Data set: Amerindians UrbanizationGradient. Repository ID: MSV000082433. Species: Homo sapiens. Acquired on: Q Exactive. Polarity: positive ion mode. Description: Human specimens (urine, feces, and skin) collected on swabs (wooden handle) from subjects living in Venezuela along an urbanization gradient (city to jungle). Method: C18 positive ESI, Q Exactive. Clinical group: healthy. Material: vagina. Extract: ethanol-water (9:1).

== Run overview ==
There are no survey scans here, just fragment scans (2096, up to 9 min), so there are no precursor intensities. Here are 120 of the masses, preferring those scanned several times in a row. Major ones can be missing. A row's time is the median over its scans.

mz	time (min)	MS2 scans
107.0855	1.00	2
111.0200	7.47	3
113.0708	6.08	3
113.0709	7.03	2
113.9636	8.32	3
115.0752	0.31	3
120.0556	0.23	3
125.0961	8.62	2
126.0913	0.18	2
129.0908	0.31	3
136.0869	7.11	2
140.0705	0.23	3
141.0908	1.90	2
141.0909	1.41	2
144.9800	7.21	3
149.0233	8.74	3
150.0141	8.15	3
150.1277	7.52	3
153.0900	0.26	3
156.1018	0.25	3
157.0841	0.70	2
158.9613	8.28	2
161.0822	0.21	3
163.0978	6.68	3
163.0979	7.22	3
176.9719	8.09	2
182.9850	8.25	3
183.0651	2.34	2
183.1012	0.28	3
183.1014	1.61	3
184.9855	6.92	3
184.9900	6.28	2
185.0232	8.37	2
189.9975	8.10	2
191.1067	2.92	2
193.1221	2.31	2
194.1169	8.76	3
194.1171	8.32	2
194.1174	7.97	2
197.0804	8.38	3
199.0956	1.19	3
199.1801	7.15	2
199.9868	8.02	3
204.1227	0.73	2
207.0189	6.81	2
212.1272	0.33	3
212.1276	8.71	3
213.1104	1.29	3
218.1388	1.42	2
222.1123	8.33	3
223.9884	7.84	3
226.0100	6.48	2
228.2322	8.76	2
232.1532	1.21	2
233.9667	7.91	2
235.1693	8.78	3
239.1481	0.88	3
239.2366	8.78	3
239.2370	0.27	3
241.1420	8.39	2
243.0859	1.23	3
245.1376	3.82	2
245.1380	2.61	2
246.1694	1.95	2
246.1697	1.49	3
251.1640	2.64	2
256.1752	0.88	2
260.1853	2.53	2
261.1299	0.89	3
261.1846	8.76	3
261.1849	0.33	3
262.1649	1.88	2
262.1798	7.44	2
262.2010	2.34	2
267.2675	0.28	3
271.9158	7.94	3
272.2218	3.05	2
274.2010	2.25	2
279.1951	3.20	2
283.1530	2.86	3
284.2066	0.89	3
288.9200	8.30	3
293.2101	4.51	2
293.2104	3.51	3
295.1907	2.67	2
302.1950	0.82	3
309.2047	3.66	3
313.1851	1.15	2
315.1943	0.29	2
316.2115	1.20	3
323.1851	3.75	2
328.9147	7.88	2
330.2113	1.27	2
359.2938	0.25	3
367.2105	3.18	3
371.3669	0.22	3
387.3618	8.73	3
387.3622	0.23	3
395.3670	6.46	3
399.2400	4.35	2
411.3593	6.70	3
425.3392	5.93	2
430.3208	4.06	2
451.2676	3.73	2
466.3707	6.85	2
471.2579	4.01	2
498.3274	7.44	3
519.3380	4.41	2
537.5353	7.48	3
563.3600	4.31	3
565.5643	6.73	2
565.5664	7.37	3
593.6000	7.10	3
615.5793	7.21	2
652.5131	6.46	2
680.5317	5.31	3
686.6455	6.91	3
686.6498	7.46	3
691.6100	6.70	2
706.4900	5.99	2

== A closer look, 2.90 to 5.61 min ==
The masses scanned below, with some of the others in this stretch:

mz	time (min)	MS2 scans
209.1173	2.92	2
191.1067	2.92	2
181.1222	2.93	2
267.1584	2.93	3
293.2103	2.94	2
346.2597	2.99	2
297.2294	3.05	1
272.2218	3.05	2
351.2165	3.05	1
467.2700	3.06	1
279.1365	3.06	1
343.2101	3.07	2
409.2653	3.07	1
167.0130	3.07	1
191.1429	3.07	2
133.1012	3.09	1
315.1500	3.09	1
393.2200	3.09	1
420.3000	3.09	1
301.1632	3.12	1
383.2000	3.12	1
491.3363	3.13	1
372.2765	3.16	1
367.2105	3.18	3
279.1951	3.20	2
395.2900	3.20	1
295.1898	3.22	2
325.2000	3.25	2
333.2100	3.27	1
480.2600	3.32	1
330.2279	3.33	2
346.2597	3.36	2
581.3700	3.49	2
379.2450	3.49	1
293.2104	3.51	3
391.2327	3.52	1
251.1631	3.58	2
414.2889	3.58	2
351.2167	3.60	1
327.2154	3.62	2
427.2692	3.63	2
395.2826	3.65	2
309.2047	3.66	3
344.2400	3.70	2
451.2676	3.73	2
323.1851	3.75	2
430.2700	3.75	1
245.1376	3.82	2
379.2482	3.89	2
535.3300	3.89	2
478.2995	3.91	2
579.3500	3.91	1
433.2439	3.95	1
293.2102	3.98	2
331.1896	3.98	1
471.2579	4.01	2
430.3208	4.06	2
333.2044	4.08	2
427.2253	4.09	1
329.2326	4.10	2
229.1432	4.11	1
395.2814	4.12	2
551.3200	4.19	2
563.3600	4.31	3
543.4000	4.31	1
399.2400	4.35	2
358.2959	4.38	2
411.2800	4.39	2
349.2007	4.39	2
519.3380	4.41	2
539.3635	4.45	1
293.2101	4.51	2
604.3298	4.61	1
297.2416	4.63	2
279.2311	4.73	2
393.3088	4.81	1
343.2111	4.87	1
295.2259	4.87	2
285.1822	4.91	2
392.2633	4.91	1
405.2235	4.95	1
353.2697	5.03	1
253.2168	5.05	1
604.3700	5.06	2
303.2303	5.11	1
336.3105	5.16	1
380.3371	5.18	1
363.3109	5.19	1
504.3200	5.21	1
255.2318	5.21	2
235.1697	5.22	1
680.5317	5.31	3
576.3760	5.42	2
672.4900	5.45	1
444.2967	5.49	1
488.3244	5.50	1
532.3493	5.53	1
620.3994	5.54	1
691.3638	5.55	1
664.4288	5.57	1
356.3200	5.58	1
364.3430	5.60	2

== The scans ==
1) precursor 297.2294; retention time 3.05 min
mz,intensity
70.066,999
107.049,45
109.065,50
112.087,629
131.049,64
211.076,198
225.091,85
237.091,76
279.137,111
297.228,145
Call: Small ions: 112.087 C5H10N3+, 70.066 C4H8N+. Possible markers: 70.066 (proline immonium).

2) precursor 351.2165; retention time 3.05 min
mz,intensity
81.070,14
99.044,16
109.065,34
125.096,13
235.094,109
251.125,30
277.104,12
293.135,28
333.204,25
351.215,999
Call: Tentative composition C18H32NaO5+. Confidence 0.61.
Assigned peaks: 81.070 C6H9+; 99.044 C5H7O2+; 109.065 C7H9O+; 235.094 C11H16NaO4+; 251.125 C12H20NaO4+; 293.135 C14H22NaO5+; 333.204 C18H30NaO4+; 351.215 C18H32NaO5+ (precursor)

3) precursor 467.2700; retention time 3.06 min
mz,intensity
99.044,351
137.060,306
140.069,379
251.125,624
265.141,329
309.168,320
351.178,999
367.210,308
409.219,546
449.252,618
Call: Small ions: 99.044 C5H7O2+.

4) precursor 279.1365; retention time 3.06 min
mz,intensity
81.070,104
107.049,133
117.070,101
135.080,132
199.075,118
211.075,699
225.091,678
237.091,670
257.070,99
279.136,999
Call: Precursor loses C3H6 to 237.091, C5H8 to 211.075. Small ions: 117.070 C9H9+, 81.070 C6H9+. Candidate ion formulas, none certain: C11H23N2O4S+, score 0.33; C19H19O2+, score 0.15; C14H20ClN4+, score 0.12.

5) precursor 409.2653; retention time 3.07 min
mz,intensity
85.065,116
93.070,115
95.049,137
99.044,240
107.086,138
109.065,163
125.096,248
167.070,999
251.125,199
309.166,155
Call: Small ions: 109.065 C7H9O+, 107.086 C8H11+, 99.044 C5H7O2+, 95.049 C6H7O+, 93.070 C7H9+, 85.065 C5H9O+.

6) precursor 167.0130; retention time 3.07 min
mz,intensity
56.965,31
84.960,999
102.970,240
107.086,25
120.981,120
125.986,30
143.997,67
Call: Reads as inorganic or metal-containing ion. Confidence 0.80.

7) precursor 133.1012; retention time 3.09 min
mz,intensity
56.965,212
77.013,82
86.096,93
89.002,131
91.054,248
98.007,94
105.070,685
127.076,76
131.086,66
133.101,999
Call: Precursor loses C2H4 to 105.070, C3H6 to 91.054. Small ions: 131.086 C10H11+, 105.070 C8H9+, 91.054 C7H7+. Possible markers: 91.054 (benzyl or tropylium).

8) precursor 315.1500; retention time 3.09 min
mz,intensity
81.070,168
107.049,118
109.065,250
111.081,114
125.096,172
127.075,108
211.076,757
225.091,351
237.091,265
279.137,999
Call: Small ions: 111.081 C7H11O+, 107.049 C7H7O+, 81.070 C6H9+. Candidate ion formulas, none certain: C19H24O2P+, score 0.50.

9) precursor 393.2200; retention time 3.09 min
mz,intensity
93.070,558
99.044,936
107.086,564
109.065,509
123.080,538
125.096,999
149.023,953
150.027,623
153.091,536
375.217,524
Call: Small ions: 107.086 C8H11+, 93.070 C7H9+. Candidate ion formulas, none certain: C21H33N2O3S+, score 0.25.

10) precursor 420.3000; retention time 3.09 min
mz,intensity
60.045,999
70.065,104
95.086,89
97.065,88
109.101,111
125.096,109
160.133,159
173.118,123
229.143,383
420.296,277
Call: Small ions: 173.118 C9H17O3+, 160.133 C8H18NO2+, 109.101 C8H13+, 95.086 C7H11+, 70.065 C4H8N+, 60.045 C2H6NO+.

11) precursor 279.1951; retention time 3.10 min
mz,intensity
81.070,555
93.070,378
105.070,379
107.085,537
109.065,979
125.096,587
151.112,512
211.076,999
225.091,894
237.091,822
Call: C17H27O3+; most likely C17H26O3 as [M+H]+. No structure assigned. Confidence 0.76.
Assigned peaks: 81.070 C6H9+; 93.070 C7H9+; 105.070 C8H9+; 107.085 C8H11+; 109.065 C7H9O+; 151.112 C10H15O+

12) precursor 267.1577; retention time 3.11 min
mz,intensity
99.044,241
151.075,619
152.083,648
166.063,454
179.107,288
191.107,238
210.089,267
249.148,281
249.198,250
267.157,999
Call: Precursor loses H2O to 249.148. Candidate ion formulas, none certain: C15H23O4+, score 0.76. If C15H23O4+: assigned product ions: 249.148 C15H21O3+, 191.107 C12H15O2+, 179.107 C11H15O2+, 151.075 C9H11O2+, 99.044 C5H7O2+.

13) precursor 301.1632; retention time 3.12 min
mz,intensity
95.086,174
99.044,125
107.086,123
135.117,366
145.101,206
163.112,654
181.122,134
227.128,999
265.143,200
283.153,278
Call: Tentative composition C15H25O6+. This ion alone may not settle the call. Confidence 0.79.
Assigned peaks: 95.086 C7H11+; 99.044 C5H7O2+; 107.086 C8H11+; 135.117 C10H15+; 145.101 C11H13+; 163.112 C11H15O+; 181.122 C11H17O2+; 227.128 C12H19O4+; 265.143 C15H21O4+; 283.153 C15H23O5+

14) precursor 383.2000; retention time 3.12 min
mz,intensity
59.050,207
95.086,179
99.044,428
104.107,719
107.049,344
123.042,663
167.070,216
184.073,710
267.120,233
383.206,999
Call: Small ions: 104.107 C5H14NO+, 95.086 C7H11+, 59.050 C3H7O+. Possible markers: 104.107 (choline).

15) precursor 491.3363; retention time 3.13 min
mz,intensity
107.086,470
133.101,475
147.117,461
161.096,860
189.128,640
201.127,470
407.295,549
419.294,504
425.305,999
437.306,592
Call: C29H47O6+; most likely C29H46O6 as [M+H]+. No structure assigned. Confidence 0.86.
Assigned peaks: 107.086 C8H11+; 147.117 C11H15+; 161.096 C11H13O+; 189.128 C13H17O+; 201.127 C14H17O+; 407.295 C28H39O2+; 419.294 C29H39O2+; 425.305 C28H41O3+; 437.306 C29H41O3+

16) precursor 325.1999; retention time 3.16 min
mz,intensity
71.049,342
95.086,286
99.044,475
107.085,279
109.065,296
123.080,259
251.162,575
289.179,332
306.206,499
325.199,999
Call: Precursor loses 2 H2O to 289.179. Small ions: 107.085 C8H11+, 95.086 C7H11+, 71.049 C4H7O+.

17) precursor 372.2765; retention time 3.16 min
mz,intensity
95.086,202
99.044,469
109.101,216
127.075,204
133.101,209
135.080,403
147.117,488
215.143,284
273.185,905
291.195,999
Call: C20H38NO5+; most likely C20H34O5 as [M+NH4]+. No structure assigned. A better scan would help confirm this. Confidence 0.73.
Assigned peaks: 95.086 C7H11+; 99.044 C5H7O2+; 109.101 C8H13+; 127.075 C7H11O2+; 135.080 C9H11O+; 147.117 C11H15+; 273.185 C18H25O2+; 291.195 C18H27O3+

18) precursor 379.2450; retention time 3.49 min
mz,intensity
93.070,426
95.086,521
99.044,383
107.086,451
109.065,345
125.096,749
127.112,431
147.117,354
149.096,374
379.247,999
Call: C22H35O5+; most likely C22H34O5 as [M+H]+. No structure assigned. Confidence 0.79.
Assigned peaks: 93.070 C7H9+; 95.086 C7H11+; 99.044 C5H7O2+; 107.086 C8H11+; 109.065 C7H9O+; 127.112 C8H15O+; 147.117 C11H15+; 149.096 C10H13O+; 379.247 C22H35O5+ (precursor)

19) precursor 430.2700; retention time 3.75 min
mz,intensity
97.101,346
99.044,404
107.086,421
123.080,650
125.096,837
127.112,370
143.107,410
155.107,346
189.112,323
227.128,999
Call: Tentative composition C24H36N3O4+. A better scan would help confirm this. Confidence 0.58.
Assigned peaks: 97.101 C7H13+; 99.044 C5H7O2+; 107.086 C8H11+; 127.112 C8H15O+; 143.107 C8H15O2+; 155.107 C9H15O2+; 189.112 C9H17O4+; 227.128 C12H19O4+

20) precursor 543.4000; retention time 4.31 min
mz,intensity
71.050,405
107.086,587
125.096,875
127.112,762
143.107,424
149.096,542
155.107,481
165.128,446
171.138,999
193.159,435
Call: Small ions: 171.138 C10H19O2+, 165.128 C11H17O+, 155.107 C9H15O2+, 143.107 C8H15O2+, 127.112 C8H15O+, 107.086 C8H11+, 71.050 C4H7O+. Candidate ion formulas, none certain: C29H55N2O7+, score 0.38.

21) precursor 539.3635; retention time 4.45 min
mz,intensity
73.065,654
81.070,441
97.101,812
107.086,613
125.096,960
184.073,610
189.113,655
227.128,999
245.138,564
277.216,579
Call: Small ions: 107.086 C8H11+, 97.101 C7H13+, 81.070 C6H9+, 73.065 C4H9O+.

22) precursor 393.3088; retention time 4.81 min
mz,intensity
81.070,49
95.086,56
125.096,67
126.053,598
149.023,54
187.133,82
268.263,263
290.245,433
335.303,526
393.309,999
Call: Tentatively Myristamidopropyl betaine, CCCCCCCCCCCCCC(=O)NCCC[N+](C)(C)CC(=O)[O-] or a related isomer (C21H42N2O3, [M+Na]+). Confidence 0.70. Likely class: Carboxylic acids and derivatives.
Assigned peaks: 81.070 C6H9+; 95.086 C7H11+; 126.053 C4H9NNaO2+; 187.133 C10H19O3+; 268.263 C17H34NO+; 290.245 C17H33NNaO+; 335.303 C19H40N2NaO+; 393.309 C21H42N2NaO3+ (precursor)

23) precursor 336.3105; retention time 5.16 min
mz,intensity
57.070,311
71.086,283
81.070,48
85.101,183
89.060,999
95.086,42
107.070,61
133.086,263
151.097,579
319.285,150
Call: [M+NH4]+ of C18H38O4; probably Triethylene Glycol Monododecyl Ether, CCCCCCCCCCCCOCCOCCOCCO or a near isomer. Confidence 0.79. Likely class: Organooxygen compounds.
Assigned peaks: 57.070 C4H9+; 71.086 C5H11+; 81.070 C6H9+; 85.101 C6H13+; 95.086 C7H11+; 107.070 C4H11O3+; 151.097 C6H15O4+; 319.285 C18H39O4+

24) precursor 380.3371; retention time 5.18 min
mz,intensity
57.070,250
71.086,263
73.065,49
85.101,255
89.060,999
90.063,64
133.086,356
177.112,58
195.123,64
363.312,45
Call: [M+NH4]+ of C20H42O5; probably 3,6,9,12-Tetraoxatetracosan-1-ol, CCCCCCCCCCCCOCCOCCOCCOCCO or a near isomer. Confidence 0.80. Likely class: Organooxygen compounds.
Assigned peaks: 57.070 C4H9+; 71.086 C5H11+; 73.065 C4H9O+; 85.101 C6H13+; 195.123 C8H19O5+; 363.312 C20H43O5+

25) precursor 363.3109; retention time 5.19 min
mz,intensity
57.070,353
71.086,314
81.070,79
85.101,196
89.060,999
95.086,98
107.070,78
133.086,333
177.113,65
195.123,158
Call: Appears at about the same time as scan 24, and together they fit one molecule, C20H42O5, as [M+NH4]+ there and [M+H]+ here. C20H42O5, [M+H]+: 3,6,9,12-Tetraoxatetracosan-1-ol or an isomer (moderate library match). CCCCCCCCCCCCOCCOCCOCCOCCO The spectrum does not place double bonds or branches.
Assigned peaks: 57.070 C4H9+; 71.086 C5H11+; 85.101 C6H13+; 107.070 C4H11O3+; 195.123 C8H19O5+

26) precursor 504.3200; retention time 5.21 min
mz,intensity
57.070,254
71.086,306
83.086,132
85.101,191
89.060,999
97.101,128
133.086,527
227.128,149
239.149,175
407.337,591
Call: Tentatively C12-alkyl-5-ethoxy-sulfate, CCCCCCCCCCCCOCCOCCOCCOCCOCCOS(=O)(=O)O or a related isomer (C22H46O9S, [M+NH4]+). Confidence 0.68. Likely class: Organic sulfuric acids and derivatives.
Assigned peaks: 57.070 C4H9+; 71.086 C5H11+; 83.086 C6H11+; 85.101 C6H13+; 89.060 C4H9O2+; 97.101 C7H13+; 227.128 C12H19O4+; 239.149 C10H23O6+; 407.337 C22H47O6+

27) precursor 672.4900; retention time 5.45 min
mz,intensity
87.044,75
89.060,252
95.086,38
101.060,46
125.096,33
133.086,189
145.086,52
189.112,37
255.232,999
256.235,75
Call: Tentative composition C33H70NO12+. Confidence 0.51.
Assigned peaks: 87.044 C4H7O2+; 89.060 C4H9O2+; 101.060 C5H9O2+; 145.086 C7H13O3+; 255.232 C16H31O2+

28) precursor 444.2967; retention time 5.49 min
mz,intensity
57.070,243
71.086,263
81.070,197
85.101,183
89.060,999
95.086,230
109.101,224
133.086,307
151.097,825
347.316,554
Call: Tentatively 2-[2-(2-tetradecoxyethoxy)ethoxy]ethyl hydrogen sulfate, CCCCCCCCCCCCCCOCCOCCOCCOS(=O)(=O)O or a related isomer (C20H42O7S, [M+NH4]+). Confidence 0.58.
Assigned peaks: 57.070 C4H9+; 71.086 C5H11+; 81.070 C6H9+; 85.101 C6H13+; 89.060 C4H9O2+; 95.086 C7H11+; 109.101 C8H13+; 151.097 C6H15O4+; 347.316 C20H43O4+

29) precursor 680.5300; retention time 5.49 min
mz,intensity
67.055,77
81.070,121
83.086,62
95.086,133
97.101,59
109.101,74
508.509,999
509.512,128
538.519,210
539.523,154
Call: Small ions: 109.101 C8H13+, 97.101 C7H13+, 95.086 C7H11+, 83.086 C6H11+, 81.070 C6H9+, 67.055 C5H7+.

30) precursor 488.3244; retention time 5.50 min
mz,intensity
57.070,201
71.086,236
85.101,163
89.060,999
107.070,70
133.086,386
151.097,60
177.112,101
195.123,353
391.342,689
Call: [M+NH4]+ of C22H46O8S; probably CCCCCCCCCCCCCCOCCOCCOCCOCCOS(=O)(=O)O or a near isomer. Confidence 0.73. Likely class: Organic sulfuric acids and derivatives.
Assigned peaks: 57.070 C4H9+; 71.086 C5H11+; 85.101 C6H13+; 89.060 C4H9O2+; 107.070 C4H11O3+; 151.097 C6H15O4+; 177.112 C8H17O4+; 195.123 C8H19O5+; 391.342 C22H47O5+

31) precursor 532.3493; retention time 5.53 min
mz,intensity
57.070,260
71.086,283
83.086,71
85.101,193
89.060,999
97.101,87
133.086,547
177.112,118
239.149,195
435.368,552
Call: Tentatively CCCCCCCCCCCCCCOCCOCCOCCOCCOCCOS(=O)(=O)O or a related isomer (C24H50O9S, [M+NH4]+). Confidence 0.68. Likely class: Organic sulfuric acids and derivatives.
Assigned peaks: 57.070 C4H9+; 71.086 C5H11+; 83.086 C6H11+; 85.101 C6H13+; 89.060 C4H9O2+; 97.101 C7H13+; 177.112 C8H17O4+; 239.149 C10H23O6+; 435.368 C24H51O6+

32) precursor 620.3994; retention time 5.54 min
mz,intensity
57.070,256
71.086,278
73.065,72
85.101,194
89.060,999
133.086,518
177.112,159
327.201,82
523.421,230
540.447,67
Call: Tentatively CCCCCCCCCCCCCCOCCOCCOCCOCCOCCOCCOCCOS(=O)(=O)O or a related isomer (C28H58O11S, [M+NH4]+). Confidence 0.64. Likely class: Organic sulfuric acids and derivatives.
Assigned peaks: 57.070 C4H9+; 71.086 C5H11+; 73.065 C4H9O+; 85.101 C6H13+; 89.060 C4H9O2+; 177.112 C8H17O4+; 327.201 C14H31O8+; 523.421 C28H59O8+

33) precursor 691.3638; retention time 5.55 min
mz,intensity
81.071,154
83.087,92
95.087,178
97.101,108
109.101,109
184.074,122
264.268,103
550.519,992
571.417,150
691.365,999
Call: Small ions: 109.101 C8H13+, 97.101 C7H13+.

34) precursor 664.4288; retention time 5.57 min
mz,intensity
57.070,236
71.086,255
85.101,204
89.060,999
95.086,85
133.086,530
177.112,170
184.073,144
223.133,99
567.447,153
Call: Tentatively CCCCCCCCCCCCCCOCCOCCOCCOCCOCCOCCOCCOCCOS(=O)(=O)O or a related isomer (C30H62O12S, [M+NH4]+). Confidence 0.65. Likely class: Organic sulfuric acids and derivatives.
Assigned peaks: 57.070 C4H9+; 71.086 C5H11+; 85.101 C6H13+; 89.060 C4H9O2+; 95.086 C7H11+; 177.112 C8H17O4+; 223.133 C13H19O3+; 567.447 C30H63O9+

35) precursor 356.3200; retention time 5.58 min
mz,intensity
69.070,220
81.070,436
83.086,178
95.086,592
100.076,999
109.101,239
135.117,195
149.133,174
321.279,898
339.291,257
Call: Small ions: 149.133 C11H17+, 135.117 C10H15+, 109.101 C8H13+, 100.076 C5H10NO+, 95.086 C7H11+, 83.086 C6H11+, 81.070 C6H9+, 69.070 C5H9+.

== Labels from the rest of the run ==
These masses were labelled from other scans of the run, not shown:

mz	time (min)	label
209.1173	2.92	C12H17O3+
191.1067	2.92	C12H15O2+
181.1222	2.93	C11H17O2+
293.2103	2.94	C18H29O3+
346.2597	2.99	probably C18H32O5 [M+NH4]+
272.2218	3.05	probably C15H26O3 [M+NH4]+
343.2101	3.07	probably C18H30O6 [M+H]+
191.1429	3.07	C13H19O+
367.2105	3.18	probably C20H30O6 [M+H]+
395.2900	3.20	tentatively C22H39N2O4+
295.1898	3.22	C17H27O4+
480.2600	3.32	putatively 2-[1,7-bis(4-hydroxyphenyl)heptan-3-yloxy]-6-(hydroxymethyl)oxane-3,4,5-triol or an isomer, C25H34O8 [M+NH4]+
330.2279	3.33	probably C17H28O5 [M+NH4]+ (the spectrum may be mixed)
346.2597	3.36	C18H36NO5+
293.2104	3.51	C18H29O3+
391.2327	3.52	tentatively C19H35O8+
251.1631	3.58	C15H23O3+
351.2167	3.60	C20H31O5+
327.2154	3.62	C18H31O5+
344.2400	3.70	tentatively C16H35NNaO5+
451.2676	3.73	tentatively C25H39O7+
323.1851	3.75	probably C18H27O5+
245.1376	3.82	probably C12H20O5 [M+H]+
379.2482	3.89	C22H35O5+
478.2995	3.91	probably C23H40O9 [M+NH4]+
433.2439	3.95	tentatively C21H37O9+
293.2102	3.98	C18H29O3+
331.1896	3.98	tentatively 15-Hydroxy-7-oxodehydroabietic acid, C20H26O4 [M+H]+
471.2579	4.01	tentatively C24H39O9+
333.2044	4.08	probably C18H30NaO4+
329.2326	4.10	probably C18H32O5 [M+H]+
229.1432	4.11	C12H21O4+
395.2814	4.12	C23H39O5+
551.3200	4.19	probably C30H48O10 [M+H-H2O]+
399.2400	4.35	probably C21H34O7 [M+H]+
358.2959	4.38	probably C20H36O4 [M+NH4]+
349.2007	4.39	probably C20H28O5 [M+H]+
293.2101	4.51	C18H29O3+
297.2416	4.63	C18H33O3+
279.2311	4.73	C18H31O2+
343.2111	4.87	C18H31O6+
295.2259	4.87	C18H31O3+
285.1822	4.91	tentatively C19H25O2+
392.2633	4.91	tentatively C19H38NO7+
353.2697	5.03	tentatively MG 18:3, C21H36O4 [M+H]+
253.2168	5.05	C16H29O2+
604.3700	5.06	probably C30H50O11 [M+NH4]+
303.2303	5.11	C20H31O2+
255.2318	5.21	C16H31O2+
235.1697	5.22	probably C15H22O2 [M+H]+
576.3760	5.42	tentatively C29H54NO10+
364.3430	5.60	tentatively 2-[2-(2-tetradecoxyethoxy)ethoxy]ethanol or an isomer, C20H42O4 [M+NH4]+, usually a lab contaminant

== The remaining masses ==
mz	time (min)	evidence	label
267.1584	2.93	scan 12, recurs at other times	unlabelled (perhaps background, or a peak's tail)
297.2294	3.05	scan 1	unlabelled
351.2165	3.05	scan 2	tentatively C18H32NaO5+
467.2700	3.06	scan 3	unlabelled
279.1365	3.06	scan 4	unlabelled
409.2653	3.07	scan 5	unlabelled
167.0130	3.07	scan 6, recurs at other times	probably an inorganic or metal-containing ion (perhaps background, or a peak's tail)
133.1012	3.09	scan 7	unlabelled
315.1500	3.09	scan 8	unlabelled
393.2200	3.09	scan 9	unlabelled
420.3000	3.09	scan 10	unlabelled
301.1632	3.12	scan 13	tentatively C15H25O6+
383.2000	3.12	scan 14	unlabelled
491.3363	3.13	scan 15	probably C29H46O6 [M+H]+
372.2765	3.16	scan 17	probably C20H34O5 [M+NH4]+
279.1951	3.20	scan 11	probably C17H26O3 [M+H]+
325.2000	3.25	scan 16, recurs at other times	unlabelled (perhaps background, or a peak's tail)
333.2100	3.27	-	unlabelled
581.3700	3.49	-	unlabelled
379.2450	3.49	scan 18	probably C22H34O5 [M+H]+
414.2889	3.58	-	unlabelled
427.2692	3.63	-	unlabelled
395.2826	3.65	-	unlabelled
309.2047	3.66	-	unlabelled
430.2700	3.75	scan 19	tentatively C24H36N3O4+
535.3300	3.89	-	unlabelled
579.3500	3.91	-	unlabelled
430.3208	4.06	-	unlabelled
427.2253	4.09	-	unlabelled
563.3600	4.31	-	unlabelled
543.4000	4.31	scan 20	unlabelled
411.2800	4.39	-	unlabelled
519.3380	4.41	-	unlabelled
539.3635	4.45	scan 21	unlabelled
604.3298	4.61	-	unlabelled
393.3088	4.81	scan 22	tentatively Myristamidopropyl betaine or an isomer, C21H42N2O3 [M+Na]+, usually a lab contaminant
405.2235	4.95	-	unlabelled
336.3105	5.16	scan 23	likely Triethylene Glycol Monododecyl Ether or an isomer, C18H38O4 [M+NH4]+, usually a lab contaminant
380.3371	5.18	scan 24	likely 3,6,9,12-Tetraoxatetracosan-1-ol or an isomer, C20H42O5 [M+NH4]+, usually a lab contaminant
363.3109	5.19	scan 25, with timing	probably [M+H]+ of the molecule that gives 380.3371 (likely 3,6,9,12-Tetraoxatetracosan-1-ol or an isomer), usually a lab contaminant
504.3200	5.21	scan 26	tentatively C12-alkyl-5-ethoxy-sulfate or an isomer, C22H46O9S [M+NH4]+, usually a lab contaminant
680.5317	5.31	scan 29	unlabelled
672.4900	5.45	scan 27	tentatively C33H70NO12+
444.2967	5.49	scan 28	tentatively 2-[2-(2-tetradecoxyethoxy)ethoxy]ethyl hydrogen sulfate or an isomer, C20H42O7S [M+NH4]+, usually a lab contaminant
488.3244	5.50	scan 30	likely CCCCCCCCCCCCCCOCCOCCOCCOCCOS(=O)(=O)O or an isomer, C22H46O8S [M+NH4]+, usually a lab contaminant
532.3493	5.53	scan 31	tentatively CCCCCCCCCCCCCCOCCOCCOCCOCCOCCOS(=O)(=O)O or an isomer, C24H50O9S [M+NH4]+, usually a lab contaminant
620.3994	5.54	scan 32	tentatively CCCCCCCCCCCCCCOCCOCCOCCOCCOCCOCCOCCOS(=O)(=O)O or an isomer, C28H58O11S [M+NH4]+, usually a lab contaminant
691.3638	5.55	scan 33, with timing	probably [M+2Na-H]+ of the molecule that gives 664.4288 (C30H62O12S), usually a lab contaminant
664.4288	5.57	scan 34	tentatively CCCCCCCCCCCCCCOCCOCCOCCOCCOCCOCCOCCOCCOS(=O)(=O)O or an isomer, C30H62O12S [M+NH4]+, usually a lab contaminant
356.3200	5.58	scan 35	unlabelled

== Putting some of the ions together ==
- At 5.18 min, 2 masses probably come from one molecule, likely 3,6,9,12-Tetraoxatetracosan-1-ol or an isomer (C20H42O5), usually a lab contaminant: 380.3371 [M+NH4]+ and 363.3109 [M+H]+.
- At 5.57 min, 2 masses probably come from one molecule, tentatively CCCCCCCCCCCCCCOCCOCCOCCOCCOCCOCCOCCOCCOS(=O)(=O)O or an isomer (C30H62O12S), usually a lab contaminant: 664.4288 [M+NH4]+ and 691.3638 [M+2Na-H]+.